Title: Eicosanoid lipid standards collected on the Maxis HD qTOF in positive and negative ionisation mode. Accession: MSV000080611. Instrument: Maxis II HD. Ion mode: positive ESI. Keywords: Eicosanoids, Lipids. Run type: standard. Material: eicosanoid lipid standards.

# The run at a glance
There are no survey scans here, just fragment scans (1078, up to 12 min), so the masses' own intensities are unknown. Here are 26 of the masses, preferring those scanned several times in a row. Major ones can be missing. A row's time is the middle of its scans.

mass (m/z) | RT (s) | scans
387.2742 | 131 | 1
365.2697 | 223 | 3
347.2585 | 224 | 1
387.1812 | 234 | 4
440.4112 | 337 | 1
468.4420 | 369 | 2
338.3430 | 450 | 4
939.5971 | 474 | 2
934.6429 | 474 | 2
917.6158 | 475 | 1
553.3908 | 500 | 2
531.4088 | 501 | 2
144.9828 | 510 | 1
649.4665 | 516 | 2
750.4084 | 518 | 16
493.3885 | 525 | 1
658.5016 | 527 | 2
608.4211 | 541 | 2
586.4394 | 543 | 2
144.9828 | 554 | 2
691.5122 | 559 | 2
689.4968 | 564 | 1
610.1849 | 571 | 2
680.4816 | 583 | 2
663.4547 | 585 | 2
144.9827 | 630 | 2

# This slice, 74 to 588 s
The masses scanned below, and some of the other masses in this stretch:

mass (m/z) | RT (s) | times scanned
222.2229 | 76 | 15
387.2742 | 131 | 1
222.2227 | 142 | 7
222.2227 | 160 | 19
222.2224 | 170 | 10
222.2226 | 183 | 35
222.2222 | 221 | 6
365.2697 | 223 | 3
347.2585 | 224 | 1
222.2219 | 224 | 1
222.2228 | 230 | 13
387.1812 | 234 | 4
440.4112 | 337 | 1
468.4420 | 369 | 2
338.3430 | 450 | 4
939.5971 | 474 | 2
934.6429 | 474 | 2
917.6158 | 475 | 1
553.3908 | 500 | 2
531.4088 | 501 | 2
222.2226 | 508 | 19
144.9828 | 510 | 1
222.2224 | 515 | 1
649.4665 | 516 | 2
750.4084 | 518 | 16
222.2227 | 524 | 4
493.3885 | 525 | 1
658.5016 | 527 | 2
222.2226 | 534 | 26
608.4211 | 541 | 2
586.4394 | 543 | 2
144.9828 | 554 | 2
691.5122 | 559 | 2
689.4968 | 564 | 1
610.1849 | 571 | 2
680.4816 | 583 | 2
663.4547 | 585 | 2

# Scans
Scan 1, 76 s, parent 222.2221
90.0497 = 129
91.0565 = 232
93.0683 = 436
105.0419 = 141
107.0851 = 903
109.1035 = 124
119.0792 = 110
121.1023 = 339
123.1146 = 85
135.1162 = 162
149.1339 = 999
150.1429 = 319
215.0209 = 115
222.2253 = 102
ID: The ion is C15H28N+. Confidence 0.99.
Peak assignments:
  222.2253: precursor
  149.1339: C11H17+
  135.1162: C10H15+
  121.1023: C9H13+
  109.1035: C8H13+
  107.0851: C8H11+
  91.0565: C7H7+

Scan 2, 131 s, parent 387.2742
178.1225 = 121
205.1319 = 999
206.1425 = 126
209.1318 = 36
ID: The ion is C20H36N4NaO2+. Confidence 0.98.
Peak assignments:
  205.1319: C10H18N2NaO+

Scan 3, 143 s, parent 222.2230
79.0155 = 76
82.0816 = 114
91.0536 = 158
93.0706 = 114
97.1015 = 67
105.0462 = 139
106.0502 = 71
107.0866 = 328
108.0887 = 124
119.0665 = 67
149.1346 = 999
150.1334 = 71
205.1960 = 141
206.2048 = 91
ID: The ion is C15H28N+. Confidence 0.99.
Peak assignments:
  205.1960: C15H25+
  149.1346: C11H17+
  107.0866: C8H11+
  97.1015: C7H13+
  93.0706: C7H9+
  91.0536: C7H7+

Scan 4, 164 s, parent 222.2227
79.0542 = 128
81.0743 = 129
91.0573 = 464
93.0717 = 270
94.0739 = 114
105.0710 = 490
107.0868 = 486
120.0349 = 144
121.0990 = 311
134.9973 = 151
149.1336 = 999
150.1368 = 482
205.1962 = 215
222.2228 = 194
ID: The ion is C15H28N+. A better scan would help confirm this. Confidence 0.97.
Peak assignments:
  222.2228: precursor
  205.1962: C15H25+
  149.1336: C11H17+
  107.0868: C8H11+
  105.0710: C8H9+
  93.0717: C7H9+
  79.0542: C6H7+

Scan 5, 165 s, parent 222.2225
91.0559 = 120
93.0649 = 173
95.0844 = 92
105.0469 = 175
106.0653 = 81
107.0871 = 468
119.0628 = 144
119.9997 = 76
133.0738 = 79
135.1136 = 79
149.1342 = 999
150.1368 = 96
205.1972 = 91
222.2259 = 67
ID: The ion is C15H28N+. A better scan would help confirm this. Confidence 0.97.
Peak assignments:
  205.1972: C15H25+
  149.1342: C11H17+
  107.0871: C8H11+
  91.0559: C7H7+

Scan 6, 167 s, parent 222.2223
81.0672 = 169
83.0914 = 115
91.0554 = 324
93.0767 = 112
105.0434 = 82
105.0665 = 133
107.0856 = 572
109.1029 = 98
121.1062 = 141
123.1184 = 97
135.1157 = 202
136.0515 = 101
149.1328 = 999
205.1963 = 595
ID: The ion is C15H28N+. A better scan would help confirm this. Confidence 0.97.
Peak assignments:
  205.1963: C15H25+
  149.1328: C11H17+
  123.1184: C9H15+
  109.1029: C8H13+
  107.0856: C8H11+
  91.0554: C7H7+

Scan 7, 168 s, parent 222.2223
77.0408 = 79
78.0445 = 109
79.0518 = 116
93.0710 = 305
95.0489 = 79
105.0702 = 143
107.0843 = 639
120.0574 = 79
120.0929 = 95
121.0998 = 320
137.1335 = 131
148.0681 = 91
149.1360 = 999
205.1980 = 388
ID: The ion is C15H28N+. A better scan would help confirm this.

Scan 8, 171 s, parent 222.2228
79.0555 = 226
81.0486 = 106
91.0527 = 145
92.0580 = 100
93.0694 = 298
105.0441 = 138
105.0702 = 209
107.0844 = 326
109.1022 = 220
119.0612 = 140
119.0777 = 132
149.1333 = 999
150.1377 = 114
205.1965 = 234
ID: The ion is C15H28N+. A better scan would help confirm this. Confidence 0.97.
Peak assignments:
  205.1965: C15H25+
  149.1333: C11H17+
  109.1022: C8H13+
  105.0702: C8H9+
  93.0694: C7H9+
  79.0555: C6H7+

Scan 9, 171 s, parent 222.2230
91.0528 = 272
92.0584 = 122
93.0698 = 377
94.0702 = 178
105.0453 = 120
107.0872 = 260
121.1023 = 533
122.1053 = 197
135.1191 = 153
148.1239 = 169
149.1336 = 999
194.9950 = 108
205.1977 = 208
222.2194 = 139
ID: The ion is C15H28N+. A better scan would help confirm this. Confidence 0.97.
Peak assignments:
  205.1977: C15H25+
  149.1336: C11H17+
  135.1191: C10H15+
  121.1023: C9H13+
  107.0872: C8H11+
  93.0698: C7H9+

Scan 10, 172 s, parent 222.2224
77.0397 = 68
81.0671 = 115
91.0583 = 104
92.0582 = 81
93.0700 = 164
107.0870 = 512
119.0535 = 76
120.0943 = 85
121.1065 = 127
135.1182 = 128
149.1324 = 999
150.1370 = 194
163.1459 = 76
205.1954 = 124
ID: The ion is C15H28N+. A better scan would help confirm this. Confidence 0.97.
Peak assignments:
  205.1954: C15H25+
  149.1324: C11H17+
  135.1182: C10H15+
  107.0870: C8H11+
  93.0700: C7H9+
  77.0397: C6H5+

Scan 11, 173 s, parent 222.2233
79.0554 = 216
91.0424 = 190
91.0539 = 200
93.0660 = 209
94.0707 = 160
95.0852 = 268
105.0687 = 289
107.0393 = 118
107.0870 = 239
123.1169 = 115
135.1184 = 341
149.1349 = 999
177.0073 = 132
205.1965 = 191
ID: The ion is C15H28N+. A better scan would help confirm this. Confidence 0.97.
Peak assignments:
  205.1965: C15H25+
  149.1349: C11H17+
  135.1184: C10H15+
  123.1169: C9H15+
  107.0870: C8H11+
  95.0852: C7H11+
  91.0539: C7H7+
  79.0554: C6H7+

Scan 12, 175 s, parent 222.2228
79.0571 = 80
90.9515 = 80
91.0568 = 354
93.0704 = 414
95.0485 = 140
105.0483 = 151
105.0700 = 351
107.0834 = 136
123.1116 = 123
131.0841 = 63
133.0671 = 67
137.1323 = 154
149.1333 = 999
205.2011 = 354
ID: The ion is C15H28N+. A better scan would help confirm this. Confidence 0.98.
Peak assignments:
  149.1333: C11H17+
  137.1323: C10H17+
  105.0700: C8H9+
  93.0704: C7H9+

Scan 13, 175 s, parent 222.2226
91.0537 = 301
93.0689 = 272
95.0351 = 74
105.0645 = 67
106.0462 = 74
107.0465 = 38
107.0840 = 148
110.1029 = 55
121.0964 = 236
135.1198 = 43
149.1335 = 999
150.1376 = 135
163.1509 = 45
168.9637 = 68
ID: The ion is C15H28N+. A better scan would help confirm this. Confidence 0.98.
Peak assignments:
  163.1509: C12H19+
  149.1335: C11H17+
  93.0689: C7H9+
  91.0537: C7H7+

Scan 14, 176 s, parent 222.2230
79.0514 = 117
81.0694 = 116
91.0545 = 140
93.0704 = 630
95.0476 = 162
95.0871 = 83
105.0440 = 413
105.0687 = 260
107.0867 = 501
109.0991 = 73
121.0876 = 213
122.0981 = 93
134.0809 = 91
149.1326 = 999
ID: The ion is C15H28N+. A better scan would help confirm this. Confidence 0.98.
Peak assignments:
  149.1326: C11H17+
  122.0981: C8H12N+
  107.0867: C8H11+
  95.0871: C7H11+
  93.0704: C7H9+
  91.0545: C7H7+
  81.0694: C6H9+

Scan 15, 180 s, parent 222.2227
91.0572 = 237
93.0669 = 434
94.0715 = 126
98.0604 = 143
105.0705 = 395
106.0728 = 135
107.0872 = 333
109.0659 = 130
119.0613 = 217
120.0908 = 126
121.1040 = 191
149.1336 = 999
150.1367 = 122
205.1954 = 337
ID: The ion is C15H28N+. A better scan would help confirm this. Some main peaks are unassigned, so the spectrum may be mixed.

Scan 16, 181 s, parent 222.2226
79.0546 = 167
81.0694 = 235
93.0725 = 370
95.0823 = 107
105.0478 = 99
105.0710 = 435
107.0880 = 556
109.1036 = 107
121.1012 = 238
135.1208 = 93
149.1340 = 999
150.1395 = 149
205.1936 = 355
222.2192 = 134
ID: The ion is C15H28N+. A better scan would help confirm this. Confidence 0.97.
Peak assignments:
  149.1340: C11H17+
  121.1012: C9H13+
  105.0710: C8H9+
  81.0694: C6H9+
  79.0546: C6H7+

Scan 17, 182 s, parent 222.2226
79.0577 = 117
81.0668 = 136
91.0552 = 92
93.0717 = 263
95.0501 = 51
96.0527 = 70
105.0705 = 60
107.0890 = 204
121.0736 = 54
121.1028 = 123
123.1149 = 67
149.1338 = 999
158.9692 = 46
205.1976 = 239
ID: The ion is C15H28N+. A better scan would help confirm this. Confidence 0.97.
Peak assignments:
  205.1976: C15H25+
  149.1338: C11H17+
  121.1028: C9H13+
  105.0705: C8H9+
  93.0717: C7H9+
  91.0552: C7H7+

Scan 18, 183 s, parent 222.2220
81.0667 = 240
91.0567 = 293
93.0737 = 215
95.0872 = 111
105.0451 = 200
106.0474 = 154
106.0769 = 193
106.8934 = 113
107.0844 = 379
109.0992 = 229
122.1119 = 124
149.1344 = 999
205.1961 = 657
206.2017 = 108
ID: The ion is C15H28N+. A better scan would help confirm this.

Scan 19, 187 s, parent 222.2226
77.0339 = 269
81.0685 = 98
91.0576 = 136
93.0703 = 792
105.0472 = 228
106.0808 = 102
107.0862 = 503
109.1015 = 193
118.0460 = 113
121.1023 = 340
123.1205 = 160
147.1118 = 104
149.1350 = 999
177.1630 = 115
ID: The ion is C15H28N+. A better scan would help confirm this. Confidence 0.97.
Peak assignments:
  149.1350: C11H17+
  121.1023: C9H13+
  109.1015: C8H13+
  107.0862: C8H11+
  93.0703: C7H9+

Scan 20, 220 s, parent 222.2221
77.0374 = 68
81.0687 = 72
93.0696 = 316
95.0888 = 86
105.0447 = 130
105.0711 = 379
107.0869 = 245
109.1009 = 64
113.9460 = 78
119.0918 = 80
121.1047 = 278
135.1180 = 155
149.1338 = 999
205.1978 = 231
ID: The ion is C15H28N+. Confidence 0.99.
Peak assignments:
  205.1978: C15H25+
  149.1338: C11H17+
  135.1180: C10H15+
  109.1009: C8H13+
  107.0869: C8H11+
  105.0711: C8H9+
  93.0696: C7H9+
  77.0374: C6H5+

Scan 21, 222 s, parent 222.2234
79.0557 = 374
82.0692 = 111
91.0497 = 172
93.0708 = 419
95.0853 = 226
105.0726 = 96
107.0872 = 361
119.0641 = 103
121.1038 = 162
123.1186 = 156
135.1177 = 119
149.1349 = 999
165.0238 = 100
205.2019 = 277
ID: The ion is C15H28N+. Confidence 0.99.
Peak assignments:
  149.1349: C11H17+
  135.1177: C10H15+
  123.1186: C9H15+
  107.0872: C8H11+
  95.0853: C7H11+
  93.0708: C7H9+
  79.0557: C6H7+

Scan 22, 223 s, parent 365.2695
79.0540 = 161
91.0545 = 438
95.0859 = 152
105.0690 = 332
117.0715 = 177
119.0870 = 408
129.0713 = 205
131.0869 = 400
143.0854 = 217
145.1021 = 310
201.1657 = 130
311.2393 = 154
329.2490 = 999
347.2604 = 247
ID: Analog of PGB1 (CCCCCC(O)C=CC1=C(CCCCCCC(=O)O)C(=O)CC1); mass difference +28.0313, +C2H4. So [M+H]+ of C22H36O4. The link is tentative.
Peak assignments:
  347.2604: C22H35O3+
  329.2490: C22H33O2+
  311.2393: C22H31O+
  145.1021: C11H13+
  143.0854: C11H11+
  131.0869: C10H11+
  129.0713: C10H9+
  119.0870: C9H11+
  117.0715: C9H9+
  105.0690: C8H9+
  95.0859: C7H11+
  91.0545: C7H7+
  79.0540: C6H7+

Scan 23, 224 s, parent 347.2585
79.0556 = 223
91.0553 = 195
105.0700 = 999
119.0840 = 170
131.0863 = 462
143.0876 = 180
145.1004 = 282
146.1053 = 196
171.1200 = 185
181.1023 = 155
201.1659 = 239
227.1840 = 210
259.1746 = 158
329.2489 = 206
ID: Elutes with scan 22, and the two masses fit one molecule, C22H36O4, as [M+H]+ there and [M+H-H2O]+ here. That would make the ion C22H35O3+.
Peak assignments:
  329.2489: C22H33O2+
  201.1659: C15H21+
  181.1023: C14H13+
  143.0876: C11H11+
  131.0863: C10H11+
  105.0700: C8H9+
  91.0553: C7H7+
  79.0556: C6H7+

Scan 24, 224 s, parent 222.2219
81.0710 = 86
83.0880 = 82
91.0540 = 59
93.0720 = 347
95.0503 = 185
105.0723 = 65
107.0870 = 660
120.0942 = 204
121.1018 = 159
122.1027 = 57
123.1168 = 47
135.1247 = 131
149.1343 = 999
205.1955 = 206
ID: The ion is C15H28N+. Confidence 0.99.
Peak assignments:
  205.1955: C15H25+
  149.1343: C11H17+
  123.1168: C9H15+
  121.1018: C9H13+
  107.0870: C8H11+
  93.0720: C7H9+
  91.0540: C7H7+
  81.0710: C6H9+

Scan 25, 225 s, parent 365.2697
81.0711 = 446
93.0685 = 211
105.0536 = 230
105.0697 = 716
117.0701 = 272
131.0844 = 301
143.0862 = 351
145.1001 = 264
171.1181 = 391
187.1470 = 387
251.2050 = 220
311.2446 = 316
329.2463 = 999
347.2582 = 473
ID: The ion is C22H37O4+. Confidence 0.99.
Peak assignments:
  347.2582: C22H35O3+
  329.2463: C22H33O2+
  171.1181: C13H15+
  143.0862: C11H11+
  117.0701: C9H9+
  105.0697: C8H9+
  81.0711: C6H9+

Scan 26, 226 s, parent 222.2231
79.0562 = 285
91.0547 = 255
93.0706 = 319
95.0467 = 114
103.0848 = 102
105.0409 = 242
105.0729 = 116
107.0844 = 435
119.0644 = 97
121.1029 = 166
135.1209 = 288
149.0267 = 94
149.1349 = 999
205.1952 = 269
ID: The ion is C15H28N+. Confidence 0.99.
Peak assignments:
  205.1952: C15H25+
  149.1349: C11H17+
  121.1029: C9H13+
  93.0706: C7H9+
  91.0547: C7H7+
  79.0562: C6H7+

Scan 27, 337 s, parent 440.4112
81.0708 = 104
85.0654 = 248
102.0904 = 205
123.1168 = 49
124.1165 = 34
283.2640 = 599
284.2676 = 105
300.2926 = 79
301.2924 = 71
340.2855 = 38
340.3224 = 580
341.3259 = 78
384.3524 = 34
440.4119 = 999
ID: Likely formula C27H53NO3 ([M+H]+, ion C27H54NO3+). Confidence 0.94.
Peak assignments:
  440.4119: precursor
  384.3524: C23H46NO3+
  340.3224: C21H42NO2+
  340.2855: C20H38NO3+
  300.2926: C18H38NO2+
  283.2640: C18H35O2+
  123.1168: C9H15+
  102.0904: C5H12NO+
  85.0654: C5H9O+
  81.0708: C6H9+
Possible structures for C27H53NO3 [M+H]+ (probability):
  0.20 CCCCCCCCCCCCCCCC(=O)OCCN1C(C)(C)CC(O)CC1(C)C (in silico)
  0.80 not listed

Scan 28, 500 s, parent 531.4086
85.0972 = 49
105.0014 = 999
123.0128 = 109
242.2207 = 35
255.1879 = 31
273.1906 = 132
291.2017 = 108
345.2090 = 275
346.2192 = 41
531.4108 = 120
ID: Likely formula C30H58O5S ([M+H]+, ion C30H59O5S+). Confidence 0.95. Likely class: Carboxylic acids and derivatives.
Peak assignments:
  531.4108: precursor
  345.2090: C18H33O4S+
  291.2017: C15H31O3S+
  273.1906: C15H29O2S+
  123.0128: C3H7O3S+
  105.0014: C3H5O2S+
Possible structures for C30H58O5S [M+H]+ (probability):
  0.44 Didodecyl 3,3'-sulphinylbispropionate, CCCCCCCCCCCCOC(=O)CC[S+]([O-])CCC(=O)OCCCCCCCCCCCC
  0.04 CCCCCCCCCCCCOC(=O)CCSCCC(=O)OCCCCCCC(O)CCCCC
  0.03 CCCCCCCCCCCCOC(=O)CCSCC(O)C(=O)OCCCCCCCCCCCC
  0.03 CCCCCCCCCCCCOC(=O)CCSCCC(=O)OCCCCCCCCCCCCO (in silico)
  0.46 not listed

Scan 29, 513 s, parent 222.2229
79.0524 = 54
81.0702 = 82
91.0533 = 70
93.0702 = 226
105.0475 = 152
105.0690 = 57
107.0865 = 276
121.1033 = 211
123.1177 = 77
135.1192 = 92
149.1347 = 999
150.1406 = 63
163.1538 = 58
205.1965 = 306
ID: The ion is C15H28N+. Confidence 0.99.
Peak assignments:
  205.1965: C15H25+
  149.1347: C11H17+
  135.1192: C10H15+
  123.1177: C9H15+
  121.1033: C9H13+
  107.0865: C8H11+
  105.0690: C8H9+
  93.0702: C7H9+
  91.0533: C7H7+
  81.0702: C6H9+

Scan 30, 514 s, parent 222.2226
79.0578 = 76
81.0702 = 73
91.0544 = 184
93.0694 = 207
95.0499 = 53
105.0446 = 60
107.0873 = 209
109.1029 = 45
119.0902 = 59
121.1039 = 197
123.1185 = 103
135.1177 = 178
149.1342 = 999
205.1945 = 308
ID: The ion is C15H28N+. Confidence 0.99.
Peak assignments:
  205.1945: C15H25+
  149.1342: C11H17+
  135.1177: C10H15+
  123.1185: C9H15+
  109.1029: C8H13+
  107.0873: C8H11+
  93.0694: C7H9+
  91.0544: C7H7+
  81.0702: C6H9+

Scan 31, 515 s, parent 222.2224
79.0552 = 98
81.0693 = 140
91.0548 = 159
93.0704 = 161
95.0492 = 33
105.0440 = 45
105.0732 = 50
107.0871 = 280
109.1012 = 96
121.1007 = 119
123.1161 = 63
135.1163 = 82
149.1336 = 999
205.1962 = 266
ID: The ion is C15H28N+. Confidence 0.99.
Peak assignments:
  205.1962: C15H25+
  149.1336: C11H17+
  135.1163: C10H15+
  123.1161: C9H15+
  121.1007: C9H13+
  109.1012: C8H13+
  107.0871: C8H11+
  93.0704: C7H9+
  91.0548: C7H7+
  81.0693: C6H9+
  79.0552: C6H7+

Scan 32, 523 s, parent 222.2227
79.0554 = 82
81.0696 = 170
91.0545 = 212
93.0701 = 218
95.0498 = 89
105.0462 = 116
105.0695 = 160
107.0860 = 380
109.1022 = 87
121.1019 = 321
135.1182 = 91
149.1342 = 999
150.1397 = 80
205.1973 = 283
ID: The ion is C15H28N+. Confidence 0.99.
Peak assignments:
  205.1973: C15H25+
  149.1342: C11H17+
  135.1182: C10H15+
  121.1019: C9H13+
  109.1022: C8H13+
  107.0860: C8H11+
  105.0695: C8H9+
  93.0701: C7H9+
  91.0545: C7H7+
  81.0696: C6H9+
  79.0554: C6H7+

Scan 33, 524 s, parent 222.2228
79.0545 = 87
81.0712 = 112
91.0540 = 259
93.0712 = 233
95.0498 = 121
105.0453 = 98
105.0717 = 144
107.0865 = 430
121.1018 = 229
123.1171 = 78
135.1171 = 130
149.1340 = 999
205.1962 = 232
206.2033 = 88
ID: The ion is C15H28N+. Confidence 0.99.
Peak assignments:
  205.1962: C15H25+
  149.1340: C11H17+
  135.1171: C10H15+
  123.1171: C9H15+
  121.1018: C9H13+
  107.0865: C8H11+
  105.0717: C8H9+
  93.0712: C7H9+
  91.0540: C7H7+
  81.0712: C6H9+
  79.0545: C6H7+

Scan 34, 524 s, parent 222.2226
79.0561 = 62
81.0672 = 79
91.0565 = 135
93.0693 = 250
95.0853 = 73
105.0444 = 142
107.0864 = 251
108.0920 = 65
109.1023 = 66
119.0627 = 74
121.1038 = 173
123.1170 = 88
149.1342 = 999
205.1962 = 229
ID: The ion is C15H28N+. Confidence 0.99.
Peak assignments:
  205.1962: C15H25+
  149.1342: C11H17+
  123.1170: C9H15+
  109.1023: C8H13+
  107.0864: C8H11+
  95.0853: C7H11+
  93.0693: C7H9+
  79.0561: C6H7+

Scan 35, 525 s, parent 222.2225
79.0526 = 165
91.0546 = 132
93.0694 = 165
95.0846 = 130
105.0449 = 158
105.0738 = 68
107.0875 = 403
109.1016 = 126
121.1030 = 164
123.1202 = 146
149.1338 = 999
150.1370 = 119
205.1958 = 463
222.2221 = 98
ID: The ion is C15H28N+. Confidence 0.99.
Peak assignments:
  222.2221: precursor
  205.1958: C15H25+
  149.1338: C11H17+
  121.1030: C9H13+
  109.1016: C8H13+
  107.0875: C8H11+
  95.0846: C7H11+
  93.0694: C7H9+
  91.0546: C7H7+

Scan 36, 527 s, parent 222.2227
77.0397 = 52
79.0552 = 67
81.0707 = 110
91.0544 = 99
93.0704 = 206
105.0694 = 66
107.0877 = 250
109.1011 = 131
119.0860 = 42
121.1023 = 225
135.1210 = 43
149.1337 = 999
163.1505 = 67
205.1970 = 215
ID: The ion is C15H28N+. Confidence 0.99.
Peak assignments:
  205.1970: C15H25+
  163.1505: C12H19+
  149.1337: C11H17+
  121.1023: C9H13+
  119.0860: C9H11+
  109.1011: C8H13+
  107.0877: C8H11+
  105.0694: C8H9+
  93.0704: C7H9+
  91.0544: C7H7+
  81.0707: C6H9+
  79.0552: C6H7+
  77.0397: C6H5+

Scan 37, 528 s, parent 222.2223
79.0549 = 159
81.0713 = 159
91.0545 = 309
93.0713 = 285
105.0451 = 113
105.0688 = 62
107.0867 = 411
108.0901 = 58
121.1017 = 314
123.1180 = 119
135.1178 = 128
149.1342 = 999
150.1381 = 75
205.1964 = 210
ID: The ion is C15H28N+. Confidence 0.99.
Peak assignments:
  205.1964: C15H25+
  149.1342: C11H17+
  135.1178: C10H15+
  123.1180: C9H15+
  121.1017: C9H13+
  107.0867: C8H11+
  93.0713: C7H9+
  91.0545: C7H7+
  81.0713: C6H9+
  79.0549: C6H7+

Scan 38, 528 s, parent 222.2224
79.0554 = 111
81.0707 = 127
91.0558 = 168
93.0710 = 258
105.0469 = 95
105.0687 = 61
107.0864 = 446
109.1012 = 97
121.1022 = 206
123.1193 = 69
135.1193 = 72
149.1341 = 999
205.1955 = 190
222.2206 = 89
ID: The ion is C15H28N+. Confidence 0.99.
Peak assignments:
  222.2206: precursor
  205.1955: C15H25+
  149.1341: C11H17+
  135.1193: C10H15+
  123.1193: C9H15+
  121.1022: C9H13+
  109.1012: C8H13+
  107.0864: C8H11+
  93.0710: C7H9+
  91.0558: C7H7+
  81.0707: C6H9+
  79.0554: C6H7+

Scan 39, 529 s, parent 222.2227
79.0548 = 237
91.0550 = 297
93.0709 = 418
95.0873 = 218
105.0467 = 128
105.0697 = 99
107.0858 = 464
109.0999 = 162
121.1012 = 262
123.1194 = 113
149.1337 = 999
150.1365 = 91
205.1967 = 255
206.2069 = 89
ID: The ion is C15H28N+. Confidence 0.99.
Peak assignments:
  205.1967: C15H25+
  149.1337: C11H17+
  121.1012: C9H13+
  107.0858: C8H11+
  105.0697: C8H9+
  95.0873: C7H11+
  93.0709: C7H9+
  91.0550: C7H7+
  79.0548: C6H7+

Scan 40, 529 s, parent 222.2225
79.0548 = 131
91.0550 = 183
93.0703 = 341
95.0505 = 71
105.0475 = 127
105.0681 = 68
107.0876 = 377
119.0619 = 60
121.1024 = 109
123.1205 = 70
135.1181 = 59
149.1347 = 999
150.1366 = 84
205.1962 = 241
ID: The ion is C15H28N+. Confidence 0.99.
Peak assignments:
  205.1962: C15H25+
  149.1347: C11H17+
  135.1181: C10H15+
  121.1024: C9H13+
  107.0876: C8H11+
  93.0703: C7H9+
  91.0550: C7H7+
  79.0548: C6H7+

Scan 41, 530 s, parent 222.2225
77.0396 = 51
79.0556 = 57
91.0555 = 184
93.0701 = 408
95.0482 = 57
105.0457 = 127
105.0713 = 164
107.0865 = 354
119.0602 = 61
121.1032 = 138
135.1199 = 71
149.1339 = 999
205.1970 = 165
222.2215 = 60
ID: The ion is C15H28N+. Confidence 0.99.
Peak assignments:
  222.2215: precursor
  205.1970: C15H25+
  149.1339: C11H17+
  121.1032: C9H13+
  107.0865: C8H11+
  105.0713: C8H9+
  93.0701: C7H9+
  91.0555: C7H7+
  79.0556: C6H7+
  77.0396: C6H5+

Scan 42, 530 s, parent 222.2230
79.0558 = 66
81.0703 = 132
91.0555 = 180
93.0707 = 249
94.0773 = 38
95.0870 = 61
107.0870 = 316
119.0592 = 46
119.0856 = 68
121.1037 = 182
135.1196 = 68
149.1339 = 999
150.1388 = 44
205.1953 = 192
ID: The ion is C15H28N+. Confidence 0.99.
Peak assignments:
  205.1953: C15H25+
  149.1339: C11H17+
  119.0856: C9H11+
  107.0870: C8H11+
  95.0870: C7H11+
  93.0707: C7H9+
  91.0555: C7H7+
  81.0703: C6H9+
  79.0558: C6H7+

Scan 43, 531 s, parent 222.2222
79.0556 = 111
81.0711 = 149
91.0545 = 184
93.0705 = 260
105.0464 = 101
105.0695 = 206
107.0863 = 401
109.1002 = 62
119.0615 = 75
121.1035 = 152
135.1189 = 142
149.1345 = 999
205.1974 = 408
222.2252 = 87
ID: The ion is C15H28N+. Confidence 0.99.
Peak assignments:
  222.2252: precursor
  205.1974: C15H25+
  149.1345: C11H17+
  135.1189: C10H15+
  121.1035: C9H13+
  109.1002: C8H13+
  107.0863: C8H11+
  105.0695: C8H9+
  93.0705: C7H9+
  91.0545: C7H7+
  81.0711: C6H9+
  79.0556: C6H7+

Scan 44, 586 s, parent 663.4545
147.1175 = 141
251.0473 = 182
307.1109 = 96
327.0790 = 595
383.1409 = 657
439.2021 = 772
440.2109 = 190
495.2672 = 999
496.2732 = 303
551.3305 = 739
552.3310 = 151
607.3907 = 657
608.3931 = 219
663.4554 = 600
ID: Putatively Tris(2,4-di-tert-butylphenyl)phosphate (C42H63O4P, [M+H]+): CC(C)(C)c1ccc(OP(=O)(Oc2ccc(C(C)(C)C)cc2C(C)(C)C)Oc2ccc(C(C)(C)C)cc2C(C)(C)C)c(C(C)(C)C)c1. Class: Organic acids and derivatives / Organic phosphoric acids and derivatives.
Peak assignments:
  663.4554: precursor
  607.3907: C38H56O4P+
  551.3305: C34H48O4P+
  495.2672: C30H40O4P+
  439.2021: C26H32O4P+
  383.1409: C22H24O4P+
  327.0790: C18H16O4P+

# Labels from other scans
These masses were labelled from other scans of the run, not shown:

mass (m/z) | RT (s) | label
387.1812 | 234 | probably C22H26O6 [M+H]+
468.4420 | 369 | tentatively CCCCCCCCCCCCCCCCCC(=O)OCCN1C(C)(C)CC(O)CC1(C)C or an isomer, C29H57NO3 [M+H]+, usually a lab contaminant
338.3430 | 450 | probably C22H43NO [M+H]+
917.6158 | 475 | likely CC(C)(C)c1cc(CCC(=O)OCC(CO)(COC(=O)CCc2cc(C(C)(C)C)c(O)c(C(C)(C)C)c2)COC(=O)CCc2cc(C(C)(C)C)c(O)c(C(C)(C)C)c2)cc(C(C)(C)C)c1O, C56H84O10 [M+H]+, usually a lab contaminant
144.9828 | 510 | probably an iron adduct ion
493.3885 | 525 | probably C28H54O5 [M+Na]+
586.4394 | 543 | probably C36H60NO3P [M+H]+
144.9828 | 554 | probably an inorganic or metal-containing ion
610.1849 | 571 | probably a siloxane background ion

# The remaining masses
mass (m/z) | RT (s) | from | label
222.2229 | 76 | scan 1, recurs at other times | C15H28N+ (perhaps background, or a peak's tail)
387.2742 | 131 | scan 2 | C20H36N4NaO2+
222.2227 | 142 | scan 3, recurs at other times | C15H28N+ (perhaps background, or a peak's tail)
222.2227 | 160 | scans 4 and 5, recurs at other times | probably C15H28N+ (perhaps background, or a peak's tail)
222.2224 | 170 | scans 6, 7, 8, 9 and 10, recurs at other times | probably C15H28N+ (perhaps background, or a peak's tail)
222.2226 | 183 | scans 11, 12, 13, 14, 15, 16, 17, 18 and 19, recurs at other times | probably C15H28N+ (perhaps background, or a peak's tail)
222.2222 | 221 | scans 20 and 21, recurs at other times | C15H28N+ (perhaps background, or a peak's tail)
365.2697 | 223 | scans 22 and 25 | probably C22H36O4 [M+H]+
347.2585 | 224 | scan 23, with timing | probably [M+H-H2O]+ of the molecule that gives 365.2697 (C22H36O4)
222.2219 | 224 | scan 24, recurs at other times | C15H28N+ (perhaps background, or a peak's tail)
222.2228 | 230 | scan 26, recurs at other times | C15H28N+ (perhaps background, or a peak's tail)
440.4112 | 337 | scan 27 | probably C27H53NO3 [M+H]+
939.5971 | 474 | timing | probably [M+Na]+ of the molecule that gives 917.6158 (C56H84O10), usually a lab contaminant
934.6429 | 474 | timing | probably [M+NH4]+ of the molecule that gives 917.6158 (C56H84O10), usually a lab contaminant
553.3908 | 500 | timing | probably [M+Na]+ of the molecule that gives 531.4088 (C30H58O5S)
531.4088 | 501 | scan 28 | probably C30H58O5S [M+H]+
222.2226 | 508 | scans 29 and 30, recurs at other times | C15H28N+ (perhaps background, or a peak's tail)
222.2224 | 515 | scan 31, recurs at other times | C15H28N+ (perhaps background, or a peak's tail)
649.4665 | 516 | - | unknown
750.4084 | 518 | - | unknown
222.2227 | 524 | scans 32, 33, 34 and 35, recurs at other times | C15H28N+ (perhaps background, or a peak's tail)
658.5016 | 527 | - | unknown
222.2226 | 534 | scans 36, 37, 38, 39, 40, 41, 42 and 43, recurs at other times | C15H28N+ (perhaps background, or a peak's tail)
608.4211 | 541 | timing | probably [M+Na]+ of the molecule that gives 586.4394 (C36H60NO3P)
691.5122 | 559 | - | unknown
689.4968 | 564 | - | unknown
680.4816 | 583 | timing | probably [M+NH4]+ of the molecule that gives 663.4547 (putatively Tris(2,4-di-tert-butylphenyl)phosphate), usually a lab contaminant
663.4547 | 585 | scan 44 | putatively Tris(2,4-di-tert-butylphenyl)phosphate, C42H63O4P [M+H]+, usually a lab contaminant

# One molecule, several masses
- At 223 s, 2 masses probably come from one molecule, C22H36O4: 365.2697 [M+H]+ and 347.2585 [M+H-H2O]+.
- At 475 s, 3 masses probably come from one molecule, likely CC(C)(C)c1cc(CCC(=O)OCC(CO)(COC(=O)CCc2cc(C(C)(C)C)c(O)c(C(C)(C)C)c2)COC(=O)CCc2cc(C(C)(C)C)c(O)c(C(C)(C)C)c2)cc(C(C)(C)C)c1O (C56H84O10), usually a lab contaminant: 917.6158 [M+H]+, 939.5971 [M+Na]+ and 934.6429 [M+NH4]+.
- At 501 s, 2 masses probably come from one molecule, C30H58O5S: 531.4088 [M+H]+ and 553.3908 [M+Na]+.
- At 543 s, 2 masses probably come from one molecule, C36H60NO3P: 586.4394 [M+H]+ and 608.4211 [M+Na]+.
- At 585 s, 2 masses probably come from one molecule, putatively Tris(2,4-di-tert-butylphenyl)phosphate (C42H63O4P), usually a lab contaminant: 663.4547 [M+H]+ and 680.4816 [M+NH4]+.